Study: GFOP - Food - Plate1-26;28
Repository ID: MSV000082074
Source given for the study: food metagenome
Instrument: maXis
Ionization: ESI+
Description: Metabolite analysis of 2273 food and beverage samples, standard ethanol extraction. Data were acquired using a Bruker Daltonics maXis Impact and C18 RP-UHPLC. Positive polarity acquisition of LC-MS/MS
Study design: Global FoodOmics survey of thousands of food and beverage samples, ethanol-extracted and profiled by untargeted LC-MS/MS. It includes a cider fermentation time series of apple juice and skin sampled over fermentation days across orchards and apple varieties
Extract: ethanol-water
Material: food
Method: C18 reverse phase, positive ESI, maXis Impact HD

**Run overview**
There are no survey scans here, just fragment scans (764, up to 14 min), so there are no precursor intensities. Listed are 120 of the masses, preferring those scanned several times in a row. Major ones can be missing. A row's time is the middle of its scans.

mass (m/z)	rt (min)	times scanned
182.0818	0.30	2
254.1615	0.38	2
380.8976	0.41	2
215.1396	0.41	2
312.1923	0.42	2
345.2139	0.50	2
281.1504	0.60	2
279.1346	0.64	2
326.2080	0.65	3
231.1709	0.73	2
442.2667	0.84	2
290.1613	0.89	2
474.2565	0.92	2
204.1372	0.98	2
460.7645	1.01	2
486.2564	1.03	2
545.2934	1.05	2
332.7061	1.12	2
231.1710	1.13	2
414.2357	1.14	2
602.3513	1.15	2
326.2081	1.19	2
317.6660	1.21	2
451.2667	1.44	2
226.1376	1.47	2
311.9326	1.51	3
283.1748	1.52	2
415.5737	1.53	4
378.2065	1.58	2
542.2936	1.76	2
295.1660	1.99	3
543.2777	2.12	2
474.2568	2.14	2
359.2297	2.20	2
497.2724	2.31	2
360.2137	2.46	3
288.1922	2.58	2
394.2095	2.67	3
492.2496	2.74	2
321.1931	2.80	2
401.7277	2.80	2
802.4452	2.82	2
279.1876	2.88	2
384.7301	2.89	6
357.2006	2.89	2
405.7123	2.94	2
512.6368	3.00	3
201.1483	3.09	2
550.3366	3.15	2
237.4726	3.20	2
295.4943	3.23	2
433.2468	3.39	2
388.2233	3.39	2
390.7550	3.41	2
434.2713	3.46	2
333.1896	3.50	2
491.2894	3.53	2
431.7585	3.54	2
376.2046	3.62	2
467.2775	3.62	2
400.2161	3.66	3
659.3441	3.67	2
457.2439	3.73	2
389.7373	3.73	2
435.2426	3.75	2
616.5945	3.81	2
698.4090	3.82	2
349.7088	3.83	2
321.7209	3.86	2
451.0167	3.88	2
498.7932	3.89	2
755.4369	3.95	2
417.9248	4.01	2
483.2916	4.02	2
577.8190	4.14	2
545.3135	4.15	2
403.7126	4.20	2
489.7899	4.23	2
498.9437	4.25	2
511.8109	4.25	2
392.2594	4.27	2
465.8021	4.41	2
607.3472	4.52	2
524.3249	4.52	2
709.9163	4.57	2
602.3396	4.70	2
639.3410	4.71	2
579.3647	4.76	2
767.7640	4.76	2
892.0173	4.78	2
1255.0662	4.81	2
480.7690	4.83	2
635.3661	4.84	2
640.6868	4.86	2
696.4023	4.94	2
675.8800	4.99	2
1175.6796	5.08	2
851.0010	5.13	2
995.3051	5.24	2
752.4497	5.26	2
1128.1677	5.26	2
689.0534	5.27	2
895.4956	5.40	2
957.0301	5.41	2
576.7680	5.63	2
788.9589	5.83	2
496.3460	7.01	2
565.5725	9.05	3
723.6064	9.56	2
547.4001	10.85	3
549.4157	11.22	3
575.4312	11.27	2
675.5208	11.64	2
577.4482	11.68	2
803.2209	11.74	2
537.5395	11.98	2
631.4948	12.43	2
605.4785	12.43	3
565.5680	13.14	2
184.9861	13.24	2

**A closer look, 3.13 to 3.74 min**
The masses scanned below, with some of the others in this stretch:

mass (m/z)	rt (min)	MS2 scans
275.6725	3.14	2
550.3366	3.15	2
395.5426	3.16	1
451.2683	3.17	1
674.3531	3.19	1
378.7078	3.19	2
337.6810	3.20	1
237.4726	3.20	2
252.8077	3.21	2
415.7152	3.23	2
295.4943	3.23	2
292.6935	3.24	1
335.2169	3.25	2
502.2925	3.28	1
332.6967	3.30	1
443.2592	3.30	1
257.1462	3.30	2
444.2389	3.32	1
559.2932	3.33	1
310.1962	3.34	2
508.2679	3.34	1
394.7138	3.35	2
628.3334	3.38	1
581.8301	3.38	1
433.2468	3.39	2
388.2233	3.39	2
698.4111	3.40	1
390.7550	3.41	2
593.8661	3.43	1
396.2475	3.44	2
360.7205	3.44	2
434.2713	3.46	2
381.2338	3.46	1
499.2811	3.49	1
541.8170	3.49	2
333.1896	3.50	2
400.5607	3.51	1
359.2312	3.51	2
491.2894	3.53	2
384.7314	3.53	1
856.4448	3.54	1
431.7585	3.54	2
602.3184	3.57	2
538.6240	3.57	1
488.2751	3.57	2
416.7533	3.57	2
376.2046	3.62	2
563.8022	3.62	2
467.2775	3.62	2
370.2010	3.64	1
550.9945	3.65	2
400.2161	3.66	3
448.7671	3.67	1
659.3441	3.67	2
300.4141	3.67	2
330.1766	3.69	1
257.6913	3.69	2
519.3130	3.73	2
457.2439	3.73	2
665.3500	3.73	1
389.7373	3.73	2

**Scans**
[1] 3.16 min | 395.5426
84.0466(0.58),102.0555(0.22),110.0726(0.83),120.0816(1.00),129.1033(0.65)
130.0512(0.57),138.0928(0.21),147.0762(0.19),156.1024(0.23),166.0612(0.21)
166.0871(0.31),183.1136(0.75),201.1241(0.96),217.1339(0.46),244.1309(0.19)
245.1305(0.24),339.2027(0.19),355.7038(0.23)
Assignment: Low-mass fragments fit 147.0762 C5H11N2O3+, 138.0928 C8H12NO+, 130.0512 C5H8NO3+, 120.0816 C8H10N+, 102.0555 C4H8NO2+.

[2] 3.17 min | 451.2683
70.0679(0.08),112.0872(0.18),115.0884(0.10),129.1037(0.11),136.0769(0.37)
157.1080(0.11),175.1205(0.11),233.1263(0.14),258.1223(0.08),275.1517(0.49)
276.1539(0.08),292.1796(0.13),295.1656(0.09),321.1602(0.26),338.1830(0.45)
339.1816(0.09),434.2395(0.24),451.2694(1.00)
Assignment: [M+H]+ of C21H34N6O5; a weak lead is Arg-Tyr-Ile, CCC(C)C(NC(=O)C(Cc1ccc(O)cc1)NC(=O)C(N)CCCN=C(N)N)C(=O)O or something close to it. (p = 0.52). Likely class: Polypeptides.
Fragment ions:
- 451.2694 = C21H35N6O5+ precursor
- 434.2395 = C21H32N5O5+ loss of NH3
- 339.1816 = C19H23N4O2+
- 338.1830 = C15H24N5O4+
- 295.1656 = C15H23N2O4+
- 275.1517 = C14H19N4O2+
- 233.1263 = C8H17N4O4+
- 175.1205 = C6H15N4O2+
- 157.1080 = C6H13N4O+
- 136.0769 = C8H10NO+
- 112.0872 = C5H10N3+

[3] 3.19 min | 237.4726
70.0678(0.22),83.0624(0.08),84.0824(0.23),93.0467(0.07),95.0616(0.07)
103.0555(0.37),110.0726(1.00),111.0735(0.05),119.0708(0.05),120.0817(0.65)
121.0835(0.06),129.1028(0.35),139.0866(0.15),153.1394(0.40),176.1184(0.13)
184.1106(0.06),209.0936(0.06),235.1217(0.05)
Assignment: Not annotated.

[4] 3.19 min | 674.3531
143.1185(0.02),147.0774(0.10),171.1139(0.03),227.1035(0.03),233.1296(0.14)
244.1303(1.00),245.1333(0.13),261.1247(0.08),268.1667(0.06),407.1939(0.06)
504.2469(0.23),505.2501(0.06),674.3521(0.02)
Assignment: [M+H]+ of C32H47N7O9; a weak lead is CC(N)C(=O)NC(C(=O)N1CCCC1C(=O)NC(Cc1ccc(O)cc1)C(=O)N1CCCC1C(=O)NC(CCC(N)=O)C(=O)O)C(C)C or something close to it. (p = 0.51).
Fragment ions:
- 674.3521 = C32H48N7O9+ precursor
- 504.2469 = C24H34N5O7+
- 407.1939 = C19H27N4O6+
- 268.1667 = C13H22N3O3+
- 261.1247 = C14H17N2O3+
- 233.1296 = C13H17N2O2+
- 147.0774 = C5H11N2O3+

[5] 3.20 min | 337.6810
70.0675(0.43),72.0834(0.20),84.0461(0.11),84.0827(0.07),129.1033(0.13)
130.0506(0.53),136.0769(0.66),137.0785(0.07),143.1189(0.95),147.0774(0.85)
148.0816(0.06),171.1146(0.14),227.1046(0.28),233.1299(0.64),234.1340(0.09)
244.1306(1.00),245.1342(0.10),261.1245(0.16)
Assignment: Low-mass fragments fit 136.0769 C8H10NO+, 130.0506 C5H8NO3+.

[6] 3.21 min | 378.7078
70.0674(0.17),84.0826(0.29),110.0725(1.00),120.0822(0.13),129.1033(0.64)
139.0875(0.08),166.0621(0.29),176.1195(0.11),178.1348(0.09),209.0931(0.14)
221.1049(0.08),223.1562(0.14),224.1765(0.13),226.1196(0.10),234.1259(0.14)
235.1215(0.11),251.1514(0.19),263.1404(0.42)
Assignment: Low-mass fragments fit 139.0875 C7H11N2O+, 120.0822 C8H10N+.

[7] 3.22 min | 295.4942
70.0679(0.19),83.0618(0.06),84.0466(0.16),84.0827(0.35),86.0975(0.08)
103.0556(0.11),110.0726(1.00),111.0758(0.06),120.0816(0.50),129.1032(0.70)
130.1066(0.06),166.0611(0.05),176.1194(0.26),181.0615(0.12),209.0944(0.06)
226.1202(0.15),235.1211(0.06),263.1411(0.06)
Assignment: Low-mass fragments fit 86.0975 C5H12N+, 83.0618 C4H7N2+.

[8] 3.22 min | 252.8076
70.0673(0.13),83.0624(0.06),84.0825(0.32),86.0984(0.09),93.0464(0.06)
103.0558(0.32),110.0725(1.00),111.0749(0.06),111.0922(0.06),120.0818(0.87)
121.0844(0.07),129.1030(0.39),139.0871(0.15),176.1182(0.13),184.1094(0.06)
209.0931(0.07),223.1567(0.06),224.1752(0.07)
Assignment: No confident match or formula.

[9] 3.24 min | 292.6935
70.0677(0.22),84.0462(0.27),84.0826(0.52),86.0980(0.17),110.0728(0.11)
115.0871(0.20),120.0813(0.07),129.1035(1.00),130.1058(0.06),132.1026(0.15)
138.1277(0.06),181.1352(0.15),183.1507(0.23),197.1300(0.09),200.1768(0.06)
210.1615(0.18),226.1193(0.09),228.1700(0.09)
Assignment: Unassigned.

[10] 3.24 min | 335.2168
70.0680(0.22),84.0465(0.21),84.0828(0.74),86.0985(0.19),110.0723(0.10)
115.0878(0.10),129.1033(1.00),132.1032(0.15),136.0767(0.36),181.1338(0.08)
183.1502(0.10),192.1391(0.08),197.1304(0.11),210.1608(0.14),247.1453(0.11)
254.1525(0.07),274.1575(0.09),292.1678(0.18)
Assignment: Low-mass fragments fit 136.0767 C8H10NO+, 132.1032 C6H14NO2+, 115.0878 C5H11N2O+.

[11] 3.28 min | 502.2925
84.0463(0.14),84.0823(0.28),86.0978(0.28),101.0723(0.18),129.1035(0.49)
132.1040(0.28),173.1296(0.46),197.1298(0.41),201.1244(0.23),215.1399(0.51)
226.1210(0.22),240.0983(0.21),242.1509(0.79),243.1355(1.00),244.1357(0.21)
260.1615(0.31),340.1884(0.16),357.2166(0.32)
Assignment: Low-mass fragments fit 101.0723 C4H9N2O+, 86.0978 C5H12N+.

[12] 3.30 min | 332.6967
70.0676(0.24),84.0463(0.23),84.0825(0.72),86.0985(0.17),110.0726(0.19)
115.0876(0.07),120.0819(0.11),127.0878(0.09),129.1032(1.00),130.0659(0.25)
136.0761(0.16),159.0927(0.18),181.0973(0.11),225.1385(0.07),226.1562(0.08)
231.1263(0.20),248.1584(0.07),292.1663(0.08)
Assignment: Low-mass fragments fit 130.0659 C9H8N+, 127.0878 C6H11N2O+, 120.0819 C8H10N+, 115.0876 C5H11N2O+.

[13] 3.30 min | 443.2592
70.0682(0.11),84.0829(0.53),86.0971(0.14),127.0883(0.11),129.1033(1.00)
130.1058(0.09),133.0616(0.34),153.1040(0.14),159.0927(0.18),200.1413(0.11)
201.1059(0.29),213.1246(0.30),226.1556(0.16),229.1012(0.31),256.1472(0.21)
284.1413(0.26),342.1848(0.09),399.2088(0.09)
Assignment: Low-mass fragments fit 153.1040 C8H13N2O+, 86.0971 C5H12N+.

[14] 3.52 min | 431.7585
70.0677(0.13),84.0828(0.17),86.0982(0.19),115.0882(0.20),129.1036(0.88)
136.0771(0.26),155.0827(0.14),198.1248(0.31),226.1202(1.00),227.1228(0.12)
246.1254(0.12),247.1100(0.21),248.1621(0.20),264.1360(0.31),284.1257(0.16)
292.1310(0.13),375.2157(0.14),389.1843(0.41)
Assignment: Low-mass fragments fit 136.0771 C8H10NO+.

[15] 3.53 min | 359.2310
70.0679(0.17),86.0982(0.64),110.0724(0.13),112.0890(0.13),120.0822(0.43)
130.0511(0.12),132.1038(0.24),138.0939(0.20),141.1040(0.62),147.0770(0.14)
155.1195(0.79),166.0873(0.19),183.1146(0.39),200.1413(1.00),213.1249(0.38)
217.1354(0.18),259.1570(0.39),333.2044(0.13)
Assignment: Ion C16H31N4O5+, likely [M+H]+ of C16H30N4O5; structure open. (p = 0.94). Likely class: Polypeptides.
Fragment ions:
- 259.1570 = C14H19N4O+
- 217.1354 = C13H17N2O+
- 213.1249 = C10H17N2O3+
- 183.1146 = C9H15N2O2+
- 166.0873 = C9H12NO2+
- 155.1195 = C8H15N2O+
- 147.0770 = C5H11N2O3+
- 130.0511 = C5H8NO3+
- 120.0822 = C8H10N+
- 110.0724 = C5H8N3+

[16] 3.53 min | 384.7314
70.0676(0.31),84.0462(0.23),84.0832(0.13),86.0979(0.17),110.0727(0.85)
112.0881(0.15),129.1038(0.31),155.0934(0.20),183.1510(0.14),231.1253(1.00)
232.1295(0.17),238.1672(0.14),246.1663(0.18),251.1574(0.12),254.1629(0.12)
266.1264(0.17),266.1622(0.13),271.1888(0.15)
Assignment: Low-mass fragments fit 86.0979 C5H12N+.

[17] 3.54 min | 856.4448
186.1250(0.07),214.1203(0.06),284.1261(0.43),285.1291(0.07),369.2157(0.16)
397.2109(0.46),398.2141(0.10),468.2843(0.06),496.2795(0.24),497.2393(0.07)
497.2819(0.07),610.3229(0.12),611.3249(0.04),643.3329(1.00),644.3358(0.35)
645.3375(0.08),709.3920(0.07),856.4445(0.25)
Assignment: Ion C37H62N9O14+, likely [M+H]+ of C37H61N9O14; structure open. (p = 0.85). Likely class: Carboxylic acids and derivatives.
Fragment ions:
- 856.4445 = C37H62N9O14+ precursor
- 214.1203 = C9H16N3O3+
- 186.1250 = C8H16N3O2+
Possible structures for C37H61N9O14 [M+H]+ (probability):
- CCC(C)C(NC(=O)C(CCC(=O)O)NC(=O)CNC(=O)C1CCCN1C(=O)C(NC(=O)C(N)CC(N)=O)C(C)C)C(=O)NC(C(=O)NC(CCC(=O)O)C(=O)O)C(C)C (in silico) (7%)
- CC(C)CC(NC(=O)C(CCC(=O)O)NC(=O)CNC(=O)C1CCCN1C(=O)C(NC(=O)C(N)CC(N)=O)C(C)C)C(=O)NC(C(=O)NC(CCC(=O)O)C(=O)O)C(C)C (in silico) (4%)
- not listed (89%)

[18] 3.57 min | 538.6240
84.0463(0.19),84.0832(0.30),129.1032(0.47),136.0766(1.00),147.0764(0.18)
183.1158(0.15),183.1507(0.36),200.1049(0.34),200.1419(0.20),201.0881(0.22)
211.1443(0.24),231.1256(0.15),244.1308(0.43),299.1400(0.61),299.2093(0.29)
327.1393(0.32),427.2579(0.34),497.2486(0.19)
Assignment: Low-mass fragments fit 147.0764 C5H11N2O3+, 136.0766 C8H10NO+.

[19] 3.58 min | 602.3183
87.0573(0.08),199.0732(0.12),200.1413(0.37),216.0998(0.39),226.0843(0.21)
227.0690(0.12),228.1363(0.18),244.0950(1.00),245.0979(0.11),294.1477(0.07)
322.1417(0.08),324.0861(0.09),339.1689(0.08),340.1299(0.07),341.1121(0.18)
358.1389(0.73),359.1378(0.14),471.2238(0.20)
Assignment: [M+H]+ of C25H43N7O10; a weak lead is CC(C)CC(NC(=O)C(CC(C)C)NC(=O)C(CC(N)=O)NC(=O)C(CCC(=O)O)NC(=O)C(N)CC(N)=O)C(=O)O or something close to it. (p = 0.52).
Fragment ions:
- 339.1689 = C15H23N4O5+
- 228.1363 = C10H18N3O3+
- 227.0690 = C10H7N6O+
Possible structures for C25H43N7O10 [M+H]+ (probability):
- CC(C)CC(NC(=O)C(CC(C)C)NC(=O)C(CC(N)=O)NC(=O)C(CCC(=O)O)NC(=O)C(N)CC(N)=O)C(=O)O (18%)
- CCC(C)C(NC(=O)C(CC(N)=O)NC(=O)C(CCC(=O)O)NC(=O)C(N)CC(N)=O)C(=O)NC(CC(C)C)C(=O)O (in silico) (3%)
- not listed (79%)

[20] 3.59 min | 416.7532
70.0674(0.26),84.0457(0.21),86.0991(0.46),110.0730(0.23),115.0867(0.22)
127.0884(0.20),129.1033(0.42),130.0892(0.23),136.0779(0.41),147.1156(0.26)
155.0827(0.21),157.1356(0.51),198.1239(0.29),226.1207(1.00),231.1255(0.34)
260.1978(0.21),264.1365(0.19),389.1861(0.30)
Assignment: Low-mass fragments fit 115.0867 C5H11N2O+, 84.0457 C4H6NO+.

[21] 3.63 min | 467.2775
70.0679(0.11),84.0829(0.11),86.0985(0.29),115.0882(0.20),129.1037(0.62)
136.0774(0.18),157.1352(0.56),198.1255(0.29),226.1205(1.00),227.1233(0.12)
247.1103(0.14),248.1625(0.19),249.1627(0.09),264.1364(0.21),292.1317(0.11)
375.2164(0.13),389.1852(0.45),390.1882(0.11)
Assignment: Low-mass fragments fit 157.1352 C8H17N2O+, 115.0882 C5H11N2O+.

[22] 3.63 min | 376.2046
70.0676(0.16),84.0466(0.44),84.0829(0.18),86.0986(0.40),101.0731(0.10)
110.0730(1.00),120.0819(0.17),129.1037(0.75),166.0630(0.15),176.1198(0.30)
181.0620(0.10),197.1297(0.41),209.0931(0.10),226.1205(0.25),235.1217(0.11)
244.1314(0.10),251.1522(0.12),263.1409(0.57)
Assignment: Low-mass fragments fit 120.0819 C8H10N+.

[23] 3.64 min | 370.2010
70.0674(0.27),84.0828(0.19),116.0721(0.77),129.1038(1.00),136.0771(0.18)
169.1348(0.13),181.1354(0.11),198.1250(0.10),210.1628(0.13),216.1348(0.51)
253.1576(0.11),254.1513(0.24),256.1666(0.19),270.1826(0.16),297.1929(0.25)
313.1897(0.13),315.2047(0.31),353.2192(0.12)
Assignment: Best ion formula, uncertain: C22H28NO4+.

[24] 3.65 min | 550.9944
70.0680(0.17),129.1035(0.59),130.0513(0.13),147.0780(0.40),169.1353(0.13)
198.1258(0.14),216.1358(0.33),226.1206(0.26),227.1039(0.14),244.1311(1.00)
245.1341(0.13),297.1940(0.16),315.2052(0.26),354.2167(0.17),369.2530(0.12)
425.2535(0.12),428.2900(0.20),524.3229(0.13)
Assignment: Low-mass fragments fit 169.1353 C9H17N2O+, 130.0513 C5H8NO3+.

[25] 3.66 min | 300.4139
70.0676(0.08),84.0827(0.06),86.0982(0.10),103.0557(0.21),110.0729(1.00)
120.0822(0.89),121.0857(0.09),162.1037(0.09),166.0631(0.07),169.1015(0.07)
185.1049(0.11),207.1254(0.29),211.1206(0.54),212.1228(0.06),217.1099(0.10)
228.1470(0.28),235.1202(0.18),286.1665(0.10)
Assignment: No annotation.

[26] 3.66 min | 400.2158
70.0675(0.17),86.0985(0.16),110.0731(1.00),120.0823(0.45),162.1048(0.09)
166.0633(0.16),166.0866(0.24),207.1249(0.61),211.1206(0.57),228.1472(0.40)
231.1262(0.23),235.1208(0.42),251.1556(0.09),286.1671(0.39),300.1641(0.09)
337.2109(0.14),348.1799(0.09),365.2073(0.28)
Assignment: Low-mass fragments fit 120.0823 C8H10N+.

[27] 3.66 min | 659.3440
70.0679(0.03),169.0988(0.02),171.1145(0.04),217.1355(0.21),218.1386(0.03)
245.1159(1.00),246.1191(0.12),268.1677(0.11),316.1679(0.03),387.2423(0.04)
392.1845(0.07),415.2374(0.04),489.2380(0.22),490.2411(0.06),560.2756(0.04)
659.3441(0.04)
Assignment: Likely CC(NC(=O)C(N)C(C)C)C(=O)N1CCCC1C(=O)NC(Cc1ccccc1)C(=O)N1CCCC1C(=O)NC(CCC(=O)O)C(=O)O or a close isomer (C32H46N6O9, [M+H]+). (p = 0.80). Likely class: Carboxylic acids and derivatives.
Fragment ions:
- 659.3441 = C32H47N6O9+ precursor
- 392.1845 = C19H26N3O6+
- 268.1677 = C13H22N3O3+
- 217.1355 = C13H17N2O+

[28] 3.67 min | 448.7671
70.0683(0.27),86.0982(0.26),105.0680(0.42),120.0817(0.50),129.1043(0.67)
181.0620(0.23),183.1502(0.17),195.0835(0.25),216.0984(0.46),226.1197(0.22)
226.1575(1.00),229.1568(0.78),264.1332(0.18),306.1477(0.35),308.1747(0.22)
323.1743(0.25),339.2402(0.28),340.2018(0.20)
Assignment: Low-mass fragments fit 120.0817 C8H10N+.

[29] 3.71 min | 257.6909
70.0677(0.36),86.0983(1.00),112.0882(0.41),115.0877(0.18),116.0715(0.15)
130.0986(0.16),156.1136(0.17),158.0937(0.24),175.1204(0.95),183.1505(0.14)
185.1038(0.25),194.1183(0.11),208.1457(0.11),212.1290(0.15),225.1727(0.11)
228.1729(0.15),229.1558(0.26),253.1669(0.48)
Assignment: No confident match or formula.

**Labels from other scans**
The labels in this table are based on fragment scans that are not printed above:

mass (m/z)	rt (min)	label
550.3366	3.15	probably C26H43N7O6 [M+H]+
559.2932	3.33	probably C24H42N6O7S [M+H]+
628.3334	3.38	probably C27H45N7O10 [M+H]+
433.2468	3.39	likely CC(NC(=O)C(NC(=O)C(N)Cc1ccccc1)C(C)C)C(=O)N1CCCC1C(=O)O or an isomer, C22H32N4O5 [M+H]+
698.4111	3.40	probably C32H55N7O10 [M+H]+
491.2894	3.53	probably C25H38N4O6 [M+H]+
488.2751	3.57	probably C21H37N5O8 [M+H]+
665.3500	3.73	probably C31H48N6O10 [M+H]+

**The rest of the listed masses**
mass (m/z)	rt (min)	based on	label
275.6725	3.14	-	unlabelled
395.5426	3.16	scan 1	unlabelled
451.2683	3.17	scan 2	tentatively Arg-Tyr-Ile or an isomer, C21H34N6O5 [M+H]+
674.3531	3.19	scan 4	tentatively CC(N)C(=O)NC(C(=O)N1CCCC1C(=O)NC(Cc1ccc(O)cc1)C(=O)N1CCCC1C(=O)NC(CCC(N)=O)C(=O)O)C(C)C or an isomer, C32H47N7O9 [M+H]+
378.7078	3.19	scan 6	unlabelled
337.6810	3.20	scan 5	unlabelled
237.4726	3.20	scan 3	unlabelled
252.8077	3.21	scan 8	unlabelled
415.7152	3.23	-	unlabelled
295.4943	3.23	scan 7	unlabelled
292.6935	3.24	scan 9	unlabelled
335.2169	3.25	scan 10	unlabelled
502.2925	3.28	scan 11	unlabelled
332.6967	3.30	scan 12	unlabelled
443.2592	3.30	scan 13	unlabelled
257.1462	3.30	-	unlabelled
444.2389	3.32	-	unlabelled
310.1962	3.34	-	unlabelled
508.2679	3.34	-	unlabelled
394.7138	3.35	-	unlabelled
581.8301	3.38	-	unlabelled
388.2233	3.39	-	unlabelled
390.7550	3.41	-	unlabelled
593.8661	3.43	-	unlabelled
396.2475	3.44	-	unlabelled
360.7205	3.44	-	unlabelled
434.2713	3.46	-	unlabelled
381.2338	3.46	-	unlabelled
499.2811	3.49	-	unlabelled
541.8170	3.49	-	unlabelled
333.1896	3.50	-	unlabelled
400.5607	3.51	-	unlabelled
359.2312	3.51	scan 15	probably C16H30N4O5 [M+H]+
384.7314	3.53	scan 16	unlabelled
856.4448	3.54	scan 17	probably C37H61N9O14 [M+H]+
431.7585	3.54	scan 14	unlabelled
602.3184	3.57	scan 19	tentatively CC(C)CC(NC(=O)C(CC(C)C)NC(=O)C(CC(N)=O)NC(=O)C(CCC(=O)O)NC(=O)C(N)CC(N)=O)C(=O)O or an isomer, C25H43N7O10 [M+H]+
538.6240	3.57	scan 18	unlabelled
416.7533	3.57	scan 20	unlabelled
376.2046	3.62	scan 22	unlabelled
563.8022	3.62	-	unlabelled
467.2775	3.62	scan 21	unlabelled
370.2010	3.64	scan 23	tentatively C22H28NO4+
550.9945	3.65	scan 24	unlabelled
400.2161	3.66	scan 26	unlabelled
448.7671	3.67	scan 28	unlabelled
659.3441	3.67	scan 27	likely CC(NC(=O)C(N)C(C)C)C(=O)N1CCCC1C(=O)NC(Cc1ccccc1)C(=O)N1CCCC1C(=O)NC(CCC(=O)O)C(=O)O or an isomer, C32H46N6O9 [M+H]+
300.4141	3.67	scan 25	unlabelled
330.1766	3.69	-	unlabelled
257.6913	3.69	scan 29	unlabelled
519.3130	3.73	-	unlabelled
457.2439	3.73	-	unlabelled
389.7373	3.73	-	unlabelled